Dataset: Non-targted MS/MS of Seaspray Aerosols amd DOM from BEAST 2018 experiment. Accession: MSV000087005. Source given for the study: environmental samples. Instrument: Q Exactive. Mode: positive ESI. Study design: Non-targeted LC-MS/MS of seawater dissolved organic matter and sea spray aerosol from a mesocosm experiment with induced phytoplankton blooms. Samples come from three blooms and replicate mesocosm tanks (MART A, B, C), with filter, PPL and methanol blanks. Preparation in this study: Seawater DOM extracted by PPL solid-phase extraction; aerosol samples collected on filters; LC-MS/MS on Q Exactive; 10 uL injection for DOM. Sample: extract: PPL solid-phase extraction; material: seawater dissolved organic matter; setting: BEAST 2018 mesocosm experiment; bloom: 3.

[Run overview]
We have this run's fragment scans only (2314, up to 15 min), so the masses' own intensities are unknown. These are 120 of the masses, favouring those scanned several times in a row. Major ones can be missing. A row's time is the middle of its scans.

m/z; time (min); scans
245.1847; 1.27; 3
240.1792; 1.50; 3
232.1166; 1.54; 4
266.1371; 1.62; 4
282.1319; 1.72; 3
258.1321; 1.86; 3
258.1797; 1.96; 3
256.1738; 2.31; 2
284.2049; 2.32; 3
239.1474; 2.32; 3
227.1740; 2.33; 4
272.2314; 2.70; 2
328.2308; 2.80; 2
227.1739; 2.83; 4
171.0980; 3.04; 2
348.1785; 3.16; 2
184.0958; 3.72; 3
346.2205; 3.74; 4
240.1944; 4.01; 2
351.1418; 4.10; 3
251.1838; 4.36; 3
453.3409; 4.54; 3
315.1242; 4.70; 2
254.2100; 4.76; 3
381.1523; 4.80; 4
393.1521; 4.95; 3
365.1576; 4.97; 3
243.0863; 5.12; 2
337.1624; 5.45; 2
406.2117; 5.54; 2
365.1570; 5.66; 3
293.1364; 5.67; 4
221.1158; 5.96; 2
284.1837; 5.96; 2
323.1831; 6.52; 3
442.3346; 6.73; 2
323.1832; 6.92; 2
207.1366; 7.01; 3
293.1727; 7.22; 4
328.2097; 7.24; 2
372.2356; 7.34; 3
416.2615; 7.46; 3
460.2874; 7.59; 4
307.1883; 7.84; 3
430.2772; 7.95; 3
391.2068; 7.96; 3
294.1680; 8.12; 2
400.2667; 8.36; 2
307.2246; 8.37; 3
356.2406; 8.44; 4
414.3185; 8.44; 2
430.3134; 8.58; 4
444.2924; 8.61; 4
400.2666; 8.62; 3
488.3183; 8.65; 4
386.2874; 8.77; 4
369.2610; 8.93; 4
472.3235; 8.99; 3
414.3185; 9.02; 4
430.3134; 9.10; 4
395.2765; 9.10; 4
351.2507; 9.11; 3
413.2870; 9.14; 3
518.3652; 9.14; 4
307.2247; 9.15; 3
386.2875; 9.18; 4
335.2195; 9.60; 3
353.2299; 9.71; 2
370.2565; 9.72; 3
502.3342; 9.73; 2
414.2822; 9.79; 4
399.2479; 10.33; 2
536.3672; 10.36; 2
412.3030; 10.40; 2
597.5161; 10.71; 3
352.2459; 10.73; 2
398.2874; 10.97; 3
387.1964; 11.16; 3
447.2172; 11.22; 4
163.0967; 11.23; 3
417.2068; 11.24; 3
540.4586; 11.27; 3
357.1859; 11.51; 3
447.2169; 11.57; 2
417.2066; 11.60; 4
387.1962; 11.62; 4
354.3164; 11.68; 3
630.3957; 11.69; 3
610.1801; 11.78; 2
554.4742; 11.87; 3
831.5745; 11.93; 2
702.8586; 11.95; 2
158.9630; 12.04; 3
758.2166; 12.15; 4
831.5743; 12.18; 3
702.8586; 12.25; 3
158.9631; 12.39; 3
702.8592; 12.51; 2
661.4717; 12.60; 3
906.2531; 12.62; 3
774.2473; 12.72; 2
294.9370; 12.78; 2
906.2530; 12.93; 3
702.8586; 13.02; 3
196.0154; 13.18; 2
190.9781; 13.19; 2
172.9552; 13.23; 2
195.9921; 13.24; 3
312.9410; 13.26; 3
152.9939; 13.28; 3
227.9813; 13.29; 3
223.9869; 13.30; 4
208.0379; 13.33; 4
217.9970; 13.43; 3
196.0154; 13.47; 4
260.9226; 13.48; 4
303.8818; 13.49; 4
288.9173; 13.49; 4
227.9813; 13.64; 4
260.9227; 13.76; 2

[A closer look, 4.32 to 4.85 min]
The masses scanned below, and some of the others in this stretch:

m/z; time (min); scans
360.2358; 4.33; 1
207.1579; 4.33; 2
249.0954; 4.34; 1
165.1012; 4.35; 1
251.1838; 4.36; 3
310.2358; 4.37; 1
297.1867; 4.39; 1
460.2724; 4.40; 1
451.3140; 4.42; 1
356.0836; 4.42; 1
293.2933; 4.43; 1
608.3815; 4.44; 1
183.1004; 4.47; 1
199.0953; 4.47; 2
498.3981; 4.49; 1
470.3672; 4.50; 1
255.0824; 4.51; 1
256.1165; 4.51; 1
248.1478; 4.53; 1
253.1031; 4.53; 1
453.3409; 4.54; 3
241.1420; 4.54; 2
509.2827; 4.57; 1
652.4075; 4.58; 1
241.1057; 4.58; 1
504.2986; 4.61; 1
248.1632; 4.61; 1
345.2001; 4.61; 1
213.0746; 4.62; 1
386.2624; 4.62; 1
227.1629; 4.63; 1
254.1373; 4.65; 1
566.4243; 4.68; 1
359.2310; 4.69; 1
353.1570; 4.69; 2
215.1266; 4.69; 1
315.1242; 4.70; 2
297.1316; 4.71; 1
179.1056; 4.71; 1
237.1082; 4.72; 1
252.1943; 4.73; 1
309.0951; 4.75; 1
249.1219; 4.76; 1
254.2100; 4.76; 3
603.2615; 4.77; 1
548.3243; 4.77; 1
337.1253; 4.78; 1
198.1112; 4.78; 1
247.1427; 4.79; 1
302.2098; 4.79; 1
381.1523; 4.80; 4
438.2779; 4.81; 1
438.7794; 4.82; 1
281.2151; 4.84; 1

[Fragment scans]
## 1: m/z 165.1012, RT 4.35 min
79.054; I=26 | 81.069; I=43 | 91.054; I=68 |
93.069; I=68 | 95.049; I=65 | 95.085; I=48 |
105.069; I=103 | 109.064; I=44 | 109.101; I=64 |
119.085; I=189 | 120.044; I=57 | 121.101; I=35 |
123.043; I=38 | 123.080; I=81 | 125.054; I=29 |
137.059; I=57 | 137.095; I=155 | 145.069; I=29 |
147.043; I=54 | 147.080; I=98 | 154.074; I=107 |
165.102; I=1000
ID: C9H13N2O+; most likely C9H12N2O as [M+H]+. No structure assigned.

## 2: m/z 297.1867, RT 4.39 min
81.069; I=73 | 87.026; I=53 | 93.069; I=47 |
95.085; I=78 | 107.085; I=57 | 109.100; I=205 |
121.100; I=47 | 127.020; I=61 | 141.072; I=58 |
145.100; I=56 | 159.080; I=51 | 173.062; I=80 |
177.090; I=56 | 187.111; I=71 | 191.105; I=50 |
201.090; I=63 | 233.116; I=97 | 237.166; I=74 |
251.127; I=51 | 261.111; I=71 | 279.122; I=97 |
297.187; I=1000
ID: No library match. No formula scored well. Precursor loses C2H4O2 to 237.166. Low-mass fragments fit 121.100 C9H13+, 109.100 C8H13+, 107.085 C8H11+, 95.085 C7H11+, 93.069 C7H9+, 81.069 C6H9+.

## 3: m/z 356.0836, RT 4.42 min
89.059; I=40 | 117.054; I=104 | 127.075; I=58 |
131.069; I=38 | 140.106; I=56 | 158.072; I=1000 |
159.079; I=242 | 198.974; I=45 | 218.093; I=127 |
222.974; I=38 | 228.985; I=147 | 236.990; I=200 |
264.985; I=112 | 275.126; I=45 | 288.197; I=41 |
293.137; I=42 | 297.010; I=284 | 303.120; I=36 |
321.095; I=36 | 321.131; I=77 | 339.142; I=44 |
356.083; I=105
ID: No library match. No formula scored well. Precursor loses C3H9N to 297.010. Low-mass fragments fit 140.106 C8H14NO+, 127.075 C7H11O2+, 117.054 C5H9O3+.

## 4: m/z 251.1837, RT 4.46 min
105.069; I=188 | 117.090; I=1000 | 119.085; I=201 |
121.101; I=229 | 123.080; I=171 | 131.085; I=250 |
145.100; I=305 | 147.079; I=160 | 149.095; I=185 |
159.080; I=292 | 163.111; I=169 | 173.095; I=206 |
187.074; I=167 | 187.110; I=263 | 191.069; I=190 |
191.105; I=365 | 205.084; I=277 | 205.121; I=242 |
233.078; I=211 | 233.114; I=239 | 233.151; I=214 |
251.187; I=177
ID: C12H27O5+; most likely C12H26O5 as [M+H]+. No structure assigned.

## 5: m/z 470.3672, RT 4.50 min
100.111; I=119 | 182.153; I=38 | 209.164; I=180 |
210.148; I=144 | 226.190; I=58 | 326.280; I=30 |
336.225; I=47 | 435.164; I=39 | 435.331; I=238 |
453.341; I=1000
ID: [M+NH4]+ of C24H44N4O4; best candidate, uncertain: O=C1CCCCC(=O)NCCCCCCNC(=O)CCCCC(=O)NCCCCCCN1. (p = 0.66). Class: Lactams.
Structure candidates for C24H44N4O4 [M+NH4]+, most likely first:
- O=C1CCCCC(=O)NCCCCCCNC(=O)CCCCC(=O)NCCCCCCN1 0.66
- none of these 0.34
Annotated peaks:
- 100.111 C6H14N+
- 209.164 C12H21N2O+
- 210.148 C12H20NO2+
- 226.190 C12H24N3O+
- 435.331 C24H43N4O3+ loss of H2O + NH3
- 453.341 C24H45N4O4+ loss of NH3

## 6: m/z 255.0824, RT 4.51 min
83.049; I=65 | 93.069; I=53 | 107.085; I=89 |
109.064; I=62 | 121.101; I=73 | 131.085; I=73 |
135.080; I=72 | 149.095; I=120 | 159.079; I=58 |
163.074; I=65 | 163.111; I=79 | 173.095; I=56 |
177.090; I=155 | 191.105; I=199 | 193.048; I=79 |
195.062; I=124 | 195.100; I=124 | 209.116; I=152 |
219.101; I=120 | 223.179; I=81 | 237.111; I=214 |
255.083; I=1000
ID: Ion formula C10H16NaO6+; adduct and structure open.

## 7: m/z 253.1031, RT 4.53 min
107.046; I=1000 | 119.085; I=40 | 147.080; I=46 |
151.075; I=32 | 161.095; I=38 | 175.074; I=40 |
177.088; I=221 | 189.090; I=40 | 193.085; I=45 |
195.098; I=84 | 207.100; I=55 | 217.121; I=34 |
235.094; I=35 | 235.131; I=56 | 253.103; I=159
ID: C11H18NaO5+; most likely C11H18O5 as [M+Na]+. No structure assigned. This ion alone may not settle the call. (p = 0.92).
Annotated peaks:
- 107.046 C5H8NaO+
- 119.085 C9H11+
- 147.080 C10H11O+
- 175.074 C11H11O2+
- 177.088 C9H14NaO2+ loss of C2H4O3
- 193.085 C11H13O3+
- 195.098 C9H16NaO3+ loss of C2H2O2
- 253.103 C11H18NaO5+ (precursor)

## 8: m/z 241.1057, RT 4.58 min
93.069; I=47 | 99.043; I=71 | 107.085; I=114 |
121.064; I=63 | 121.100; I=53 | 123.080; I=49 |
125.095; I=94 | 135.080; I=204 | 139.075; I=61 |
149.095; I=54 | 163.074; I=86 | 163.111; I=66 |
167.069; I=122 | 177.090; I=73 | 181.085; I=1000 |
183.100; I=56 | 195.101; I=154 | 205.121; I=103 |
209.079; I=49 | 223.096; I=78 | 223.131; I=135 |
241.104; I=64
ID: C12H17O5+; most likely C12H16O5 as [M+H]+. No structure assigned. (p = 0.91).
Annotated peaks:
- 93.069 C7H9+
- 99.043 C5H7O2+
- 107.085 C8H11+
- 121.064 C8H9O+
- 121.100 C9H13+
- 123.080 C8H11O+
- 125.095 C8H13O+
- 135.080 C9H11O+
- 139.075 C8H11O2+
- 149.095 C10H13O+ loss of C2H4O4
- 163.074 C10H11O2+ loss of C2H6O3
- 163.111 C11H15O+ loss of CH2O4
- 167.069 C9H11O3+ loss of C3H6O2
- 177.090 C11H13O2+ loss of CH2O2 + H2O
- 181.085 C10H13O3+ loss of C2H4O2
- 183.100 C10H15O3+ loss of C2H2O2
- 195.101 C11H15O3+ loss of CH2O2
- 209.079 C11H13O4+ loss of CH4O
- 223.096 C12H15O4+ loss of H2O
- 241.104 C12H17O5+ (precursor)

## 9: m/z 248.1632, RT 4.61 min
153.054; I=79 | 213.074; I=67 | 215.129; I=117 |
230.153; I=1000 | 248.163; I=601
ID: C15H22NO2+; most likely C15H21NO2 as [M+H]+. No structure assigned. (p = 0.80).
Annotated peaks:
- 215.129 C14H17NO+•
- 230.153 C15H20NO+ loss of H2O
- 248.163 C15H22NO2+ (precursor)

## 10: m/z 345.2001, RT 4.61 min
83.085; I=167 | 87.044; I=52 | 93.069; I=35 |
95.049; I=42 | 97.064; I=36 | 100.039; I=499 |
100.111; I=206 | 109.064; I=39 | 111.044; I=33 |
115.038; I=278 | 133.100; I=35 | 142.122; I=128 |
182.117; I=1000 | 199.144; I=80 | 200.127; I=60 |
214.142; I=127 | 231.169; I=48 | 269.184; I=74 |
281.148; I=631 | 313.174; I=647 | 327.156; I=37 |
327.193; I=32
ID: [M+H]+ of C16H28N2O6; best candidate, uncertain: COC(=O)CCC(=O)NCCCCCCNC(=O)CCC(=O)OC. (p = 0.69).
Structure candidates for C16H28N2O6 [M+H]+, most likely first:
- COC(=O)CCC(=O)NCCCCCCNC(=O)CCC(=O)OC 0.69
- none of these 0.31
Annotated peaks:
- 83.085 C6H11+
- 87.044 C4H7O2+
- 95.049 C6H7O+
- 100.039 C4H6NO2+
- 100.111 C6H14N+
- 115.038 C5H7O3+
- 142.122 C8H16NO+
- 182.117 C10H16NO2+
- 199.144 C10H19N2O2+
- 200.127 C10H18NO3+
- 214.142 C11H20NO3+
- 231.169 C11H23N2O3+
- 269.184 C14H25N2O3+ loss of C2H4O3
- 281.148 C14H21N2O4+
- 313.174 C15H25N2O5+ loss of CH4O

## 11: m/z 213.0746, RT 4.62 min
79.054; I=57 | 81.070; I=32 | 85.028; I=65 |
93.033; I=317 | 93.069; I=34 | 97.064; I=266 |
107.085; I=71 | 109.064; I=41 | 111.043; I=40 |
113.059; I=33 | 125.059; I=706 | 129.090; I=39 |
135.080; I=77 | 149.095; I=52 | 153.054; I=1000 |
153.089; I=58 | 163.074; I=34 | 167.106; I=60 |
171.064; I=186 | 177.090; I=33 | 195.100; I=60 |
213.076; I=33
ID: C10H13O5+; most likely C10H12O5 as [M+H]+. No structure assigned. (p = 0.72).
Annotated peaks:
- 79.054 C6H7+
- 85.028 C4H5O2+
- 93.033 C6H5O+
- 97.064 C6H9O+
- 107.085 C8H11+
- 109.064 C7H9O+
- 111.043 C6H7O2+
- 125.059 C7H9O2+ loss of C3H4O3
- 135.080 C9H11O+ loss of CH2O4
- 153.054 C8H9O3+ loss of C2H4O2
- 171.064 C8H11O4+ loss of C2H2O
- 213.076 C10H13O5+ (precursor)

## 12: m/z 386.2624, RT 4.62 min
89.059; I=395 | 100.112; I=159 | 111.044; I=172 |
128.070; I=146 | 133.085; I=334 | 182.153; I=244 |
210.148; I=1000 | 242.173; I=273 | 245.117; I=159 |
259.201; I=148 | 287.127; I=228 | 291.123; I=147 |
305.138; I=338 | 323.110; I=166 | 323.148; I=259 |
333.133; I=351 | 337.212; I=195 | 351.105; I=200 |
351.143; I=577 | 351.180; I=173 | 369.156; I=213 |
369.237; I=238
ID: C19H36N3O5+; most likely C19H35N3O5 as [M+H]+. No structure assigned.

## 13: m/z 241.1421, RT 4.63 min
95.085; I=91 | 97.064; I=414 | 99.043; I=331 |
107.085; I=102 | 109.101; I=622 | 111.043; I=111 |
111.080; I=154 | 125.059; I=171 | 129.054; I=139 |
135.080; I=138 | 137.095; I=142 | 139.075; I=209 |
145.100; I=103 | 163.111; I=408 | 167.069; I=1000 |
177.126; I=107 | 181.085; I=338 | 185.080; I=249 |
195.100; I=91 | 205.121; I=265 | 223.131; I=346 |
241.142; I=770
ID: C13H21O4+; most likely C13H20O4 as [M+H]+. No structure assigned. (p = 0.97).
Annotated peaks:
- 95.085 C7H11+
- 97.064 C6H9O+
- 99.043 C5H7O2+
- 107.085 C8H11+
- 109.101 C8H13+
- 111.043 C6H7O2+
- 111.080 C7H11O+
- 125.059 C7H9O2+
- 129.054 C6H9O3+
- 135.080 C9H11O+
- 137.095 C9H13O+
- 139.075 C8H11O2+
- 145.100 C11H13+
- 163.111 C11H15O+ loss of C2H6O3
- 167.069 C9H11O3+ loss of C4H10O
- 177.126 C12H17O+ loss of CH2O2 + H2O
- 181.085 C10H13O3+ loss of C3H8O
- 185.080 C9H13O4+ loss of C4H8
- 195.100 C11H15O3+ loss of C2H6O
- 205.121 C13H17O2+ loss of 2 H2O
- 223.131 C13H19O3+ loss of H2O
- 241.142 C13H21O4+ (precursor)

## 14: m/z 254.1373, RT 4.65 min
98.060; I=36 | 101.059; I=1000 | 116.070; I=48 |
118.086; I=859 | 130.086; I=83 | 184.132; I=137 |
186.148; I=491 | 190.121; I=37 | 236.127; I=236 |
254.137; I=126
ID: Ion formula C13H20NO4+; adduct and structure open. (p = 0.96).
Annotated peaks:
- 101.059 C5H9O2+
- 116.070 C5H10NO2+
- 118.086 C5H12NO2+
- 130.086 C6H12NO2+
- 184.132 C10H18NO2+ loss of C3H2O2
- 236.127 C13H18NO3+ loss of H2O
- 254.137 C13H20NO4+ (precursor)

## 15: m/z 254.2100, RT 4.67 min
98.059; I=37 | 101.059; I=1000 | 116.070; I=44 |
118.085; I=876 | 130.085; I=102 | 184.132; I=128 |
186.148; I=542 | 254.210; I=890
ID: Ion formula C15H28NO2+; adduct and structure open. (p = 1.00).
Annotated peaks:
- 101.059 C5H9O2+
- 116.070 C5H10NO2+
- 118.085 C5H12NO2+
- 130.085 C6H12NO2+
- 184.132 C10H18NO2+ loss of C5H10
- 186.148 C10H20NO2+ loss of C5H8
- 254.210 C15H28NO2+ (precursor)

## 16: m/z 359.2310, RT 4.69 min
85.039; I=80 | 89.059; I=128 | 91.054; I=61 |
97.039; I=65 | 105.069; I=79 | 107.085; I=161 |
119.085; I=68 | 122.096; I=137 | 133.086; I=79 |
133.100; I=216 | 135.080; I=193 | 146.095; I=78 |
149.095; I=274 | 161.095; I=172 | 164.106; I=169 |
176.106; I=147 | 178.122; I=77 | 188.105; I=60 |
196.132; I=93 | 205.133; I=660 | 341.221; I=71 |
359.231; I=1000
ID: Ion formula C21H31N2O3+; adduct and structure open. (p = 0.93).
Annotated peaks:
- 85.039 C3H5N2O+
- 91.054 C7H7+
- 97.039 C4H5N2O+
- 105.069 C8H9+
- 107.085 C8H11+
- 119.085 C9H11+
- 122.096 C8H12N+
- 133.100 C10H13+
- 135.080 C9H11O+
- 146.095 C10H12N+
- 149.095 C10H13O+
- 161.095 C11H13O+
- 164.106 C10H14NO+
- 176.106 C11H14NO+
- 178.122 C11H16NO+
- 188.105 C12H14NO+
- 196.132 C11H18NO2+
- 205.133 C12H17N2O+
- 341.221 C21H29N2O2+ loss of H2O
- 359.231 C21H31N2O3+ (precursor)

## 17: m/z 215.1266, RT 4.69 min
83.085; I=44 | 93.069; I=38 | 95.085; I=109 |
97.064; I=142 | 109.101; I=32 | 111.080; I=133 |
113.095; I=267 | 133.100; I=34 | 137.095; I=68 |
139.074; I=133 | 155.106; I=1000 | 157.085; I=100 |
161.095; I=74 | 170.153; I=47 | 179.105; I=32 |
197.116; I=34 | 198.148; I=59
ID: Ion formula C11H19O4+; adduct and structure open. (p = 1.00). Class: Keto acids and derivatives.
Annotated peaks:
- 83.085 C6H11+
- 95.085 C7H11+
- 97.064 C6H9O+
- 111.080 C7H11O+
- 113.095 C7H13O+
- 137.095 C9H13O+ loss of C2H6O3
- 139.074 C8H11O2+ loss of C3H8O2
- 155.106 C9H15O2+ loss of C2H4O2
- 157.085 C8H13O3+ loss of C3H6O
- 161.095 C11H13O+ loss of 3 H2O

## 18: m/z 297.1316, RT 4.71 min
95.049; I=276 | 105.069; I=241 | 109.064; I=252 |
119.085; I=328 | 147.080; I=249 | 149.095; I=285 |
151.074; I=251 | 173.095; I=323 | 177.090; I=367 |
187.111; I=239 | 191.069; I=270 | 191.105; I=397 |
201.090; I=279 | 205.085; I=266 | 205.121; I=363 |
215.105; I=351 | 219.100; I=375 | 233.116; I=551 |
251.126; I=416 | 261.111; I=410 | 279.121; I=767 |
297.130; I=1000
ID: C15H21O6+; most likely C15H20O6 as [M+H]+. No structure assigned. (p = 0.96).
Annotated peaks:
- 95.049 C6H7O+
- 105.069 C8H9+
- 109.064 C7H9O+
- 119.085 C9H11+
- 147.080 C10H11O+
- 149.095 C10H13O+
- 151.074 C9H11O2+
- 173.095 C12H13O+
- 177.090 C11H13O2+
- 187.111 C13H15O+
- 191.069 C11H11O3+
- 191.105 C12H15O2+
- 201.090 C13H13O2+
- 205.085 C12H13O3+ loss of C3H8O3
- 205.121 C13H17O2+ loss of C2H4O4
- 215.105 C14H15O2+
- 219.100 C13H15O3+ loss of C2H6O3
- 233.116 C14H17O3+ loss of CH2O2 + H2O
- 251.126 C14H19O4+ loss of CH2O2
- 261.111 C15H17O4+ loss of 2 H2O
- 279.121 C15H19O5+ loss of H2O
- 297.130 C15H21O6+ (precursor)

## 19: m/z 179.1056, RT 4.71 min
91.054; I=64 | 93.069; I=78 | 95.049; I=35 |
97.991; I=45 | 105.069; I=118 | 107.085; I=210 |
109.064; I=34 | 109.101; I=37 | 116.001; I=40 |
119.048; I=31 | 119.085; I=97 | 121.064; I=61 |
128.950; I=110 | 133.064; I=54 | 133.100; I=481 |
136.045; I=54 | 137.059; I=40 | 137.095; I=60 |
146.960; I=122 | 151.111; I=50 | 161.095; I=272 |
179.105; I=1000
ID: Ion formula C11H15O2+; adduct and structure open. (p = 1.00).
Annotated peaks:
- 91.054 C7H7+ loss of C4H8O2
- 93.069 C7H9+ loss of C4H6O2
- 95.049 C6H7O+ loss of C5H8O
- 105.069 C8H9+ loss of C3H6O2
- 107.085 C8H11+ loss of C3H4O2
- 109.064 C7H9O+ loss of C4H6O
- 109.101 C8H13+ loss of C3H2O2
- 119.048 C8H7O+ loss of C3H8O
- 119.085 C9H11+ loss of C2H4O2
- 121.064 C8H9O+ loss of C3H6O
- 133.064 C9H9O+ loss of C2H6O
- 133.100 C10H13+ loss of CH2O2
- 137.059 C8H9O2+ loss of C3H6
- 137.095 C9H13O+ loss of C2H2O
- 151.111 C10H15O+ loss of CO
- 161.095 C11H13O+ loss of H2O
- 179.105 C11H15O2+ (precursor)

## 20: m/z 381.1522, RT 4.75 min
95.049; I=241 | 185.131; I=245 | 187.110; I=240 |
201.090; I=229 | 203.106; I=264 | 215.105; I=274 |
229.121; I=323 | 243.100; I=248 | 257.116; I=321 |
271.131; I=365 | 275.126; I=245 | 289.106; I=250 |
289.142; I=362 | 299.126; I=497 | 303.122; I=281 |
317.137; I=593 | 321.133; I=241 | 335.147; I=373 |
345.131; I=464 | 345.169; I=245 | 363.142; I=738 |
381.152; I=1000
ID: C19H25O8+; most likely C19H24O8 as [M+H]+. No structure assigned. (p = 0.94).
Annotated peaks:
- 95.049 C6H7O+
- 185.131 C14H17+
- 187.110 C13H15O+
- 201.090 C13H13O2+
- 203.106 C13H15O2+
- 215.105 C14H15O2+
- 229.121 C15H17O2+
- 243.100 C15H15O3+
- 257.116 C16H17O3+
- 271.131 C17H19O3+
- 275.126 C16H19O4+
- 289.106 C16H17O5+ loss of C3H8O3
- 289.142 C17H21O4+ loss of C2H4O4
- 299.126 C18H19O4+
- 303.122 C17H19O5+ loss of C2H6O3
- 317.137 C18H21O5+ loss of CH2O2 + H2O
- 335.147 C18H23O6+ loss of CH2O2
- 345.131 C19H21O6+ loss of 2 H2O
- 363.142 C19H23O7+ loss of H2O
- 381.152 C19H25O8+ (precursor)

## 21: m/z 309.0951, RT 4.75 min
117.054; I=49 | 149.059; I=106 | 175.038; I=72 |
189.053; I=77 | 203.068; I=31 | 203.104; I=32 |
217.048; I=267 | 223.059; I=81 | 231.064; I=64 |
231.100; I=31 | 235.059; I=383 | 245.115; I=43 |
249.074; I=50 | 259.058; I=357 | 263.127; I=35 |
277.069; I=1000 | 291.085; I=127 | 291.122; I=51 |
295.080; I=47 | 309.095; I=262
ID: Ion formula C15H17O7+; adduct and structure open. (p = 1.00).
Annotated peaks:
- 117.054 C5H9O3+
- 149.059 C9H9O2+
- 175.038 C10H7O3+
- 189.053 C11H9O3+
- 217.048 C12H9O4+ loss of C3H8O3
- 223.059 C11H11O5+ loss of C4H6O2
- 231.064 C13H11O4+ loss of C2H6O3
- 235.059 C12H11O5+ loss of C3H6O2
- 249.074 C13H13O5+ loss of C2H4O2
- 259.058 C14H11O5+
- 277.069 C14H13O6+ loss of CH4O
- 291.085 C15H15O6+ loss of H2O
- 295.080 C14H15O7+ loss of CH2
- 309.095 C15H17O7+ (precursor)

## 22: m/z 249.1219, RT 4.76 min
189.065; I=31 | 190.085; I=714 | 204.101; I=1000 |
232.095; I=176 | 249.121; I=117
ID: C13H17N2O3+; most likely C13H16N2O3 as [M+H]+. No structure assigned. (p = 0.93).
Structure candidates for C13H16N2O3 [M+H]+, most likely first:
- 2-(5-methoxy-1,3-dimethyl-2-oxoindol-3-yl)acetamide, COc1ccc2c(c1)C(C)(CC(N)=O)C(=O)N2C 0.30
- none of these 0.70
Annotated peaks:
- 190.085 C11H12NO2+ loss of C2H5NO
- 204.101 C12H14NO2+ loss of CH3NO
- 232.095 C13H14NO3+ loss of NH3
- 249.121 C13H17N2O3+ (precursor)

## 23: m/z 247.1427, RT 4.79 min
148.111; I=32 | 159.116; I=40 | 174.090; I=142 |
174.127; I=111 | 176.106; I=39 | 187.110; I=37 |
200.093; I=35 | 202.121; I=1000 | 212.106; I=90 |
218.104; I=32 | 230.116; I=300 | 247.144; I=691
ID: Ion formula C14H19N2O2+; adduct and structure open. (p = 1.00).
Annotated peaks:
- 174.090 C11H12NO+ loss of C3H7NO
- 174.127 C12H16N+ loss of C2H3NO2
- 202.121 C13H16NO+ loss of CH3NO
- 212.106 C14H14NO+ loss of H2O + NH3
- 230.116 C14H16NO2+ loss of NH3
- 247.144 C14H19N2O2+ (precursor)

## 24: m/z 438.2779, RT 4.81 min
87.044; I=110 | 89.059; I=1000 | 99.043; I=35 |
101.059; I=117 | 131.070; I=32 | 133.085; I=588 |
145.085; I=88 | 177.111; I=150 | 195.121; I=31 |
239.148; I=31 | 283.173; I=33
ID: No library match. Candidate ion formulas, none certain: C19H40N3O8+ 0.37. Low-mass fragments fit 145.085 C7H13O3+, 133.085 C6H13O3+, 101.059 C5H9O2+, 89.059 C4H9O2+, 87.044 C4H7O2+.

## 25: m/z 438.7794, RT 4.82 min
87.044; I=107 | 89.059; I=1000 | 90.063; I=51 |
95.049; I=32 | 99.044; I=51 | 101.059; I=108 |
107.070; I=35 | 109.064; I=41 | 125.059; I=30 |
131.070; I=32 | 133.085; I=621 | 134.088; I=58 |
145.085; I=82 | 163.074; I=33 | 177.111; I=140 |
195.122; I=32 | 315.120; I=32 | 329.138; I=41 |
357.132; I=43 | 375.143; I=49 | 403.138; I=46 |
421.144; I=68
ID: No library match. No formula scored well. Low-mass fragments fit 145.085 C7H13O3+, 133.085 C6H13O3+, 101.059 C5H9O2+, 99.044 C5H7O2+, 89.059 C4H9O2+, 87.044 C4H7O2+.

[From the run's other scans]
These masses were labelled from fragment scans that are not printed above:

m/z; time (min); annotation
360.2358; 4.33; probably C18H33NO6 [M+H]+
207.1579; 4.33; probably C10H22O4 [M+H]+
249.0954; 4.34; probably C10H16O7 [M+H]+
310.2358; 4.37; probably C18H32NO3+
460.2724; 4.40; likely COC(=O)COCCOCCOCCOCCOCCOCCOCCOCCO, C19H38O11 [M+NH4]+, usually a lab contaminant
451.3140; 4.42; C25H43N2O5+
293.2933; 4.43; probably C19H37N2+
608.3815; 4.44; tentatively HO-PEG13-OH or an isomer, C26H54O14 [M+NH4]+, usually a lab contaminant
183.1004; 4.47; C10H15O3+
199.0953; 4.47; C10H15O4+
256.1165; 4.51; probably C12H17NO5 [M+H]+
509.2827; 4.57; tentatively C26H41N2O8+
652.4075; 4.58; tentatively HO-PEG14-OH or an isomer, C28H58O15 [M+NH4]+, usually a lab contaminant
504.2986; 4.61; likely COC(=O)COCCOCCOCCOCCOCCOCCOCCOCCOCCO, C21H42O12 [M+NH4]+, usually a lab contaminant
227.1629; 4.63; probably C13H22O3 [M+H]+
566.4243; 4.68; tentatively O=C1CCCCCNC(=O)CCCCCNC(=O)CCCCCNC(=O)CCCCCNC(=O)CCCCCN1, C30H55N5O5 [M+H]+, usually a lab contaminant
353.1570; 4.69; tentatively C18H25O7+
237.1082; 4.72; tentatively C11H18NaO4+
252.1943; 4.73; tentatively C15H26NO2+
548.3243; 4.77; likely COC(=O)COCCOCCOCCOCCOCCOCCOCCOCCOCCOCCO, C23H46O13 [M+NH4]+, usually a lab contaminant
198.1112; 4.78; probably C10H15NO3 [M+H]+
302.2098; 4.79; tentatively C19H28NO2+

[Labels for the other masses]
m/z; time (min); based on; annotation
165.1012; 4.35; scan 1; probably C9H12N2O [M+H]+
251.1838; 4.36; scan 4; probably C12H26O5 [M+H]+
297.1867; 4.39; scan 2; unassigned
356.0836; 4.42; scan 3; unassigned
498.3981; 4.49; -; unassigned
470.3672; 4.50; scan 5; tentatively O=C1CCCCC(=O)NCCCCCCNC(=O)CCCCC(=O)NCCCCCCN1, C24H44N4O4 [M+NH4]+, usually a lab contaminant
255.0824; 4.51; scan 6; probably C10H16NaO6+
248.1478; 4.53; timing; probably [M+NH4]+ of the molecule that gives 253.1031 (C11H18O5)
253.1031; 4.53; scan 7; probably C11H18O5 [M+Na]+
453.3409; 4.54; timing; probably [M+H]+ of the molecule that gives 470.3672 (tentatively O=C1CCCCC(=O)NCCCCCCNC(=O)CCCCC(=O)NCCCCCCN1), usually a lab contaminant
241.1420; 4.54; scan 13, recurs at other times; probably C13H20O4 [M+H]+ (perhaps background, or a peak's tail)
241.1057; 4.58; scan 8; probably C12H16O5 [M+H]+
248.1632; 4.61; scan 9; probably C15H21NO2 [M+H]+
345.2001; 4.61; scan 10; tentatively COC(=O)CCC(=O)NCCCCCCNC(=O)CCC(=O)OC, C16H28N2O6 [M+H]+, usually a lab contaminant
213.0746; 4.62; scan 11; probably C10H12O5 [M+H]+
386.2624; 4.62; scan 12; probably C19H35N3O5 [M+H]+
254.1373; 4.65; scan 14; C13H20NO4+
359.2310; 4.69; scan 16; C21H31N2O3+
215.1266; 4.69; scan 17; C11H19O4+
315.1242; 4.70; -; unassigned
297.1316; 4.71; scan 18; probably C15H20O6 [M+H]+
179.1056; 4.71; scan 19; C11H15O2+
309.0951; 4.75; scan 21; C15H17O7+
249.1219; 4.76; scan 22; probably C13H16N2O3 [M+H]+
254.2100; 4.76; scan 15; C15H28NO2+
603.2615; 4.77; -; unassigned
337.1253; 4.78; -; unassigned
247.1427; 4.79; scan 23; C14H19N2O2+
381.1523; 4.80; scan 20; probably C19H24O8 [M+H]+
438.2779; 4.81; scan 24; unassigned
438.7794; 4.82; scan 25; unassigned
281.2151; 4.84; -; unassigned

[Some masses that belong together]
- At 4.50 min, 2 masses probably come from one molecule, tentatively O=C1CCCCC(=O)NCCCCCCNC(=O)CCCCC(=O)NCCCCCCN1 (C24H44N4O4), usually a lab contaminant: 470.3672 [M+NH4]+ and 453.3409 [M+H]+.
- At 4.53 min, 2 masses probably come from one molecule, C11H18O5: 253.1031 [M+Na]+ and 248.1478 [M+NH4]+.